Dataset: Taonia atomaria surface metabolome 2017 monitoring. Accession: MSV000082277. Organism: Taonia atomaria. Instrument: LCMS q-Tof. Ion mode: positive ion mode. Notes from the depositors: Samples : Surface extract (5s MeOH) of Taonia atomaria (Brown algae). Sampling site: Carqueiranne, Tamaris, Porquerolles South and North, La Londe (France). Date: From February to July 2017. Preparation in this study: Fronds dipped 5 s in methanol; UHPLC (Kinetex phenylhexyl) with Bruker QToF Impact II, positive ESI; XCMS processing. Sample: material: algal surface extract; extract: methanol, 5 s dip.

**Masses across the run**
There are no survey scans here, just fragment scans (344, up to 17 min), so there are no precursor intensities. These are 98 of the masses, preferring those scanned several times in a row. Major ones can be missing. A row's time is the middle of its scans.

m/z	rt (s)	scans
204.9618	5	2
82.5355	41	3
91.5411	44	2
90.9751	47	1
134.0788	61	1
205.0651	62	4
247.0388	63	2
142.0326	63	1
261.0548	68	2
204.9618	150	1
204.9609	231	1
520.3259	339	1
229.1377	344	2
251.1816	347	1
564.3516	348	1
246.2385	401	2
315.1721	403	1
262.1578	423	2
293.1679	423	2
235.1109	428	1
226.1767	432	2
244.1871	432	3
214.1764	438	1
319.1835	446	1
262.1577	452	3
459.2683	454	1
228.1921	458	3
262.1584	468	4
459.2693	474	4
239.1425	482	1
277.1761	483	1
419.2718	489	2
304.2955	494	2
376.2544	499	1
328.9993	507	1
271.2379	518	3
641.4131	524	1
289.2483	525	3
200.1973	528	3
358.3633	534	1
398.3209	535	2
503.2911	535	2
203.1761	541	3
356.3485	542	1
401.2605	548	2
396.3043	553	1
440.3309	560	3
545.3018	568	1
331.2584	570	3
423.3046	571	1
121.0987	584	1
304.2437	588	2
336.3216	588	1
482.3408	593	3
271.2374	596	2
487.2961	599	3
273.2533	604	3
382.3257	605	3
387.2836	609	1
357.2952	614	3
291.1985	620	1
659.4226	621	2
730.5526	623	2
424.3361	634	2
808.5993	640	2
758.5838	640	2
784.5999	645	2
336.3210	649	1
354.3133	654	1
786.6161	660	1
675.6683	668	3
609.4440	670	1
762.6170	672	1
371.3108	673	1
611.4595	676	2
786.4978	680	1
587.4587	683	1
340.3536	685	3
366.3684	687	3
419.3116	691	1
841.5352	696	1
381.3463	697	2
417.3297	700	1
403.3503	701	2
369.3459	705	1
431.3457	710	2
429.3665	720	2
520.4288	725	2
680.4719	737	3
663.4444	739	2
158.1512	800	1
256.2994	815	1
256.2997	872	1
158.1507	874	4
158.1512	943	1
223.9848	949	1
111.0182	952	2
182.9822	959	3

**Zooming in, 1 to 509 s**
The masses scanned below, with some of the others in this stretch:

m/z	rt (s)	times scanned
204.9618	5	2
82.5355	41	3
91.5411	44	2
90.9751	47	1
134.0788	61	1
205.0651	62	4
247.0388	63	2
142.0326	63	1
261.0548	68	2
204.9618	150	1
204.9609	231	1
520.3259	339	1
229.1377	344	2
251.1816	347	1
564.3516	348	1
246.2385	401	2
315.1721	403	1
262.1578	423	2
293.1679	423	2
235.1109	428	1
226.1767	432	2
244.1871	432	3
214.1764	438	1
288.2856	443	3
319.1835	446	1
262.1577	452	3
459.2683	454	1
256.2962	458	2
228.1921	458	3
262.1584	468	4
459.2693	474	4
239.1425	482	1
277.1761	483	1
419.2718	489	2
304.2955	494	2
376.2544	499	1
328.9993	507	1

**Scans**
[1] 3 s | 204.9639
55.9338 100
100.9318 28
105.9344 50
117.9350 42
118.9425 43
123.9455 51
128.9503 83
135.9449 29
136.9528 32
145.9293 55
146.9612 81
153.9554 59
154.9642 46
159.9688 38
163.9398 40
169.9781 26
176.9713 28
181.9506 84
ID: Reads as inorganic or metal-containing ion. (p = 0.80)

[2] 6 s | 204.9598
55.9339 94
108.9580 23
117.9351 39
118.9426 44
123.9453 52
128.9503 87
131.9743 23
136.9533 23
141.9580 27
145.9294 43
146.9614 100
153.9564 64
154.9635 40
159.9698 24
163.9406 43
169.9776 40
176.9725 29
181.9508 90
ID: Reads as inorganic or metal-containing ion. (p = 0.80)

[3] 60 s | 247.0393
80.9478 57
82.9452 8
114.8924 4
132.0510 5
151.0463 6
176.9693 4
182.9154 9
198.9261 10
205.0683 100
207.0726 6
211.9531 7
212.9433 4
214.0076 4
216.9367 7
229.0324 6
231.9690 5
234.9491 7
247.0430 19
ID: Reads as inorganic or metal-containing ion. (p = 0.65)

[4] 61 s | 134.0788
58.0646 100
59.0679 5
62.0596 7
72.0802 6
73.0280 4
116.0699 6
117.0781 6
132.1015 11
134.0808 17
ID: C5H12NO3+; most likely C5H11NO3 as [M+H]+. No structure assigned. (p = 0.90).
Fragment ions:
- 134.0808 precursor
- 116.0699 C5H10NO2+
- 73.0280 C3H5O2+
- 72.0802 C4H10N+
- 62.0596 C2H8NO+
- 58.0646 C3H8N+

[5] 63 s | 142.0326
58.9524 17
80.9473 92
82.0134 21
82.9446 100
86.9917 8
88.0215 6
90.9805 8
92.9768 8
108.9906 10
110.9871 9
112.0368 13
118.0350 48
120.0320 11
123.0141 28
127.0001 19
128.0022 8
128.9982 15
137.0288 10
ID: Neutral losses: C2H4O2 to 82.0134.

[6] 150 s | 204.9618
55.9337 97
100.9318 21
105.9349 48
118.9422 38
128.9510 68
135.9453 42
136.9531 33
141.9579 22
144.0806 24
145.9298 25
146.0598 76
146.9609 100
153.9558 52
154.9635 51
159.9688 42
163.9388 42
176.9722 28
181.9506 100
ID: Reads as inorganic or metal-containing ion. (p = 0.80)

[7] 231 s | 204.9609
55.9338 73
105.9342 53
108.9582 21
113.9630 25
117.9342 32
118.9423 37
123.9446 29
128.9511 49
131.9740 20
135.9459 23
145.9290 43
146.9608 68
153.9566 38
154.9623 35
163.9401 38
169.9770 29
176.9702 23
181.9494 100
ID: Reads as inorganic or metal-containing ion. (p = 0.80)

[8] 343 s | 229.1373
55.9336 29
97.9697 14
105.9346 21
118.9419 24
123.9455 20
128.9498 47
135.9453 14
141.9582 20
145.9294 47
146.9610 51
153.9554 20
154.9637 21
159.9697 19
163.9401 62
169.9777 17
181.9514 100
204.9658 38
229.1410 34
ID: Reads as inorganic or metal-containing ion. (p = 0.80)

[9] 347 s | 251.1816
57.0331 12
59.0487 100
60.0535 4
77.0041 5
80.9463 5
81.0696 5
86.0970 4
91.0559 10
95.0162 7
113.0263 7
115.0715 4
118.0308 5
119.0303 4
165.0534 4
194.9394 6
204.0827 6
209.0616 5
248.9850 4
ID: Tentative composition C12H27O5+. A better scan would help confirm this. (p = 0.64).
Fragment ions:
- 81.0696 C6H9+
- 59.0487 C3H7O+
- 57.0331 C3H5O+
Structure candidates for C12H26O5 [M+H]+, most likely first:
- Tetrapropylene glycol, CC(O)COC(C)COC(C)COC(C)CO, p=0.29
- CC(O)COC(C)COCC(C)OCC(C)O, p=0.03
- something else, p=0.68

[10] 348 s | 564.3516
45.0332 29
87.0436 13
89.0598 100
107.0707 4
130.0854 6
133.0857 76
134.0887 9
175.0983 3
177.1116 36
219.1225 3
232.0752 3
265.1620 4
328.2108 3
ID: Composition C24H54NO13+; not identified further. (p = 1.00). Likely class: Organooxygen compounds.
Fragment ions:
- 177.1116 C8H17O4+
- 133.0857 C6H13O3+
- 89.0598 C4H9O2+
- 87.0436 C4H7O2+
- 45.0332 C2H5O+

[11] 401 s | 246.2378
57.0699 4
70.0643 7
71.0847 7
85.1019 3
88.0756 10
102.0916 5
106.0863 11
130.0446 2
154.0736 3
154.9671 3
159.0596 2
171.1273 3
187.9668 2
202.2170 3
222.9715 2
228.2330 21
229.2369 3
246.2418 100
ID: Unknown.

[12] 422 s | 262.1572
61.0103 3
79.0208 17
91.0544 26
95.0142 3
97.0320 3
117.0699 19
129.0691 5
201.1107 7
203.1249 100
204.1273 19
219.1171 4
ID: Low-mass fragments fit 117.0699 C9H9+, 91.0544 C7H7+.

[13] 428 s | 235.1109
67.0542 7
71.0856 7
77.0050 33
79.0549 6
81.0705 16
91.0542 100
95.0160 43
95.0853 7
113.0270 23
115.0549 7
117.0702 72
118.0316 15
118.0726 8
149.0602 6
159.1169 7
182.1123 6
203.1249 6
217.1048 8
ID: Low-mass fragments fit 159.1169 C12H15+, 117.0702 C9H9+, 115.0549 C9H7+, 95.0853 C7H11+, 91.0542 C7H7+, 81.0705 C6H9+, 79.0549 C6H7+, 71.0856 C5H11+, 67.0542 C5H7+.

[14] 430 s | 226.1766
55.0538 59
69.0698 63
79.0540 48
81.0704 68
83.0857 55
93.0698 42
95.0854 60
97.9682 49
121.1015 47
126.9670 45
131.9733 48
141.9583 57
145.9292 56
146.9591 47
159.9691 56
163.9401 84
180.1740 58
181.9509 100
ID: Unassigned.

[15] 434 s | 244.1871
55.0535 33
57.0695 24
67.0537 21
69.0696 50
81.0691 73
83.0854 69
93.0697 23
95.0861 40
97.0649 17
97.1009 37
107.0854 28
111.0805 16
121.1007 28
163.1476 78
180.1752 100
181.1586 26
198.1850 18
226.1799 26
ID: C13H26NO3+; most likely C13H25NO3 as [M+H]+. No structure assigned. (p = 0.99). Likely class: Fatty Acyls.
Fragment ions:
- 226.1799 C13H24NO2+
- 198.1850 C12H24NO+
- 181.1586 C12H21O+
- 180.1752 C12H22N+
- 163.1476 C12H19+
- 121.1007 C9H13+
- 111.0805 C7H11O+
- 107.0854 C8H11+
- 97.1009 C7H13+
- 97.0649 C6H9O+
- 95.0861 C7H11+
- 93.0697 C7H9+
- 83.0854 C6H11+
- 81.0691 C6H9+
- 69.0696 C5H9+
- 67.0537 C5H7+
- 57.0695 C4H9+
- 55.0535 C4H7+
Structure candidates for C13H25NO3 [M+H]+, most likely first:
- 13-amino-13-oxotridecanoic acid, NC(=O)CCCCCCCCCCCC(=O)O (in silico), p=0.19
- something else, p=0.81

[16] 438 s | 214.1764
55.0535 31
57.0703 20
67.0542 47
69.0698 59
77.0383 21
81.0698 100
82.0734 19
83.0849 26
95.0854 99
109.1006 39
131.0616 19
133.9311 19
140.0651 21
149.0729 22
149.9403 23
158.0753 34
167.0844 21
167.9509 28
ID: Not annotated.

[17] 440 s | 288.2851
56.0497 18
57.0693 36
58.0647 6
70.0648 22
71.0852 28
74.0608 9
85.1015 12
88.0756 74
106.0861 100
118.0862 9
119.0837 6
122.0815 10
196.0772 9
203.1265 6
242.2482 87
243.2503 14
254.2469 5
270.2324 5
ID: Composition C17H38NO2+; not identified further. (p = 1.00).
Fragment ions:
- 254.2469 C16H32NO+
- 242.2482 C15H32NO+
- 85.1015 C6H13+
- 71.0852 C5H11+
- 57.0693 C4H9+

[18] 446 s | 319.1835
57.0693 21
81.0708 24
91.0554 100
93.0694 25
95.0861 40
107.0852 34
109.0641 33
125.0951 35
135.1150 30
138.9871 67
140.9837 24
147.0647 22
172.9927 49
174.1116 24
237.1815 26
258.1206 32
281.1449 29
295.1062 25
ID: Low-mass fragments fit 107.0852 C8H11+, 95.0861 C7H11+, 93.0694 C7H9+, 81.0708 C6H9+, 57.0693 C4H9+.

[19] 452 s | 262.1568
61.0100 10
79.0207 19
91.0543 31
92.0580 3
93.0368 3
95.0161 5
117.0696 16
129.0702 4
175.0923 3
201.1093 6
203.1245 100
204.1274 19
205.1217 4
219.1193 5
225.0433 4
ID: Low-mass fragments fit 117.0696 C9H9+, 91.0543 C7H7+.

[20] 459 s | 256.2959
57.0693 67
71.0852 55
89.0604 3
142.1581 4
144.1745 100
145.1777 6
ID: Tentative composition C17H38N+. (p = 0.80).
Fragment ions:
- 144.1745 C9H22N+
- 142.1581 C9H20N+
- 71.0852 C5H11+
- 57.0693 C4H9+

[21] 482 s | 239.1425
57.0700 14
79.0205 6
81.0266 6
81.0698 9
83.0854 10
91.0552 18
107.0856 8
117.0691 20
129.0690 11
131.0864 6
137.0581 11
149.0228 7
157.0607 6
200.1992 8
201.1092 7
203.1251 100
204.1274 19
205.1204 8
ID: Low-mass fragments fit 129.0690 C10H9+, 117.0691 C9H9+, 107.0856 C8H11+, 83.0854 C6H11+, 81.0698 C6H9+, 57.0700 C4H9+.

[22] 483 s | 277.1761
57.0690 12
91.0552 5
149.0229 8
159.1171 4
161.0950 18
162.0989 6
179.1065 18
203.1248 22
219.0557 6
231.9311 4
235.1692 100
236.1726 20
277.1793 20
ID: Low-mass fragments fit 57.0690 C4H9+. Candidate ion formulas, none certain: C17H25O3+, score 0.30.

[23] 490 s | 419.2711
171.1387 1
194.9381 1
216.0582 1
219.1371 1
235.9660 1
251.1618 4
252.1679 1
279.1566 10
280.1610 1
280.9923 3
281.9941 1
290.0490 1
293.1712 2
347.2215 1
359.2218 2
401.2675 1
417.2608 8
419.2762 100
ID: Low-mass fragments fit 171.1387 C10H19O2+.

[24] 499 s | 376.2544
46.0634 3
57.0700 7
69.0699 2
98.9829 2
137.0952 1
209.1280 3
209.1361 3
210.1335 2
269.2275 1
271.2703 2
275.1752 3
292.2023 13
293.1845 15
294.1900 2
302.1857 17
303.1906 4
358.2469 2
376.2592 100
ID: [M+H]+ of C21H33N3O3, probably CC(C)(C)C(=O)Nc1cc(NC(=O)C(C)(C)C)cc(NC(=O)C(C)(C)C)c1. (p = 0.73).
Fragment ions:
- 376.2592 precursor
- 358.2469 C21H32N3O2+
- 302.1857 C17H24N3O2+
- 293.1845 C16H25N2O3+
- 292.2023 C16H26N3O2+
- 275.1752 C16H23N2O2+
- 269.2275 C20H29+
- 209.1280 C11H17N2O2+
- 137.0952 C9H13O+
- 69.0699 C5H9+
- 57.0700 C4H9+
Structure candidates for C21H33N3O3 [M+H]+, most likely first:
- CC(C)(C)C(=O)Nc1cc(NC(=O)C(C)(C)C)cc(NC(=O)C(C)(C)C)c1, p=0.73
- something else, p=0.27

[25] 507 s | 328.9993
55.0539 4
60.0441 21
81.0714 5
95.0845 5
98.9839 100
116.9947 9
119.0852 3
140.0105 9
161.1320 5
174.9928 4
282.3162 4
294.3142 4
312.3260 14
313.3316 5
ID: Tentatively sultiame, NS(=O)(=O)c1ccc(N2CCCCS2(=O)=O)cc1 (C10H14N2O4S2, [M+K]+). (p = 0.58). Likely class: Benzene and substituted derivatives.
Fragment ions:
- 140.0105 C4H7KNO2+
- 116.9947 C2H6KO3+
- 98.9839 C2H4KO2+
- 95.0845 C7H11+
- 60.0441 C2H6NO+
- 55.0539 C4H7+
Structure candidates for C10H14N2O4S2 [M+K]+, most likely first:
- sultiame, NS(=O)(=O)c1ccc(N2CCCCS2(=O)=O)cc1, p=0.58
- something else, p=0.42

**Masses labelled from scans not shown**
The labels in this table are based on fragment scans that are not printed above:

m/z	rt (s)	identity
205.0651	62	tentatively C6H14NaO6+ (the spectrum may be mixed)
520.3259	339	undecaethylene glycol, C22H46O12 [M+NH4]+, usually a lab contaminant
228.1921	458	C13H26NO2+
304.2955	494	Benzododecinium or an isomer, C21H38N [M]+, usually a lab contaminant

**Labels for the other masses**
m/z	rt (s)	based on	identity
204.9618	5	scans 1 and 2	probably an inorganic or metal-containing ion
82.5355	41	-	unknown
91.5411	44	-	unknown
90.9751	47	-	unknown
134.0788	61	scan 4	probably C5H11NO3 [M+H]+
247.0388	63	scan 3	probably an inorganic or metal-containing ion
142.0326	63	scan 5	unknown
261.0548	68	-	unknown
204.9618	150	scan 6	probably an inorganic or metal-containing ion
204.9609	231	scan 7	probably an inorganic or metal-containing ion
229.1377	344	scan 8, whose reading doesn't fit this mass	unknown
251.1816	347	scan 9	tentatively C12H27O5+
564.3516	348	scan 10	C24H54NO13+
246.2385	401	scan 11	unknown
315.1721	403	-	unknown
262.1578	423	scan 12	unknown
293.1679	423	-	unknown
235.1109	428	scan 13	unknown
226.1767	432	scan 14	unknown
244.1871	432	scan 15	probably C13H25NO3 [M+H]+
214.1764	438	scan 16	unknown
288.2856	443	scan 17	C17H38NO2+
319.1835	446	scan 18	unknown
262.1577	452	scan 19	unknown
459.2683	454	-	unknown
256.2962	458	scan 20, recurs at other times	tentatively C17H38N+ (perhaps background, or a peak's tail)
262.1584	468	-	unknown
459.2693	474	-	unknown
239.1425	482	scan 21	unknown
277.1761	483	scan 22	unknown
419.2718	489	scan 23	unknown
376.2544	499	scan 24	likely CC(C)(C)C(=O)Nc1cc(NC(=O)C(C)(C)C)cc(NC(=O)C(C)(C)C)c1, C21H33N3O3 [M+H]+, usually a lab contaminant
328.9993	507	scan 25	tentatively sultiame, C10H14N2O4S2 [M+K]+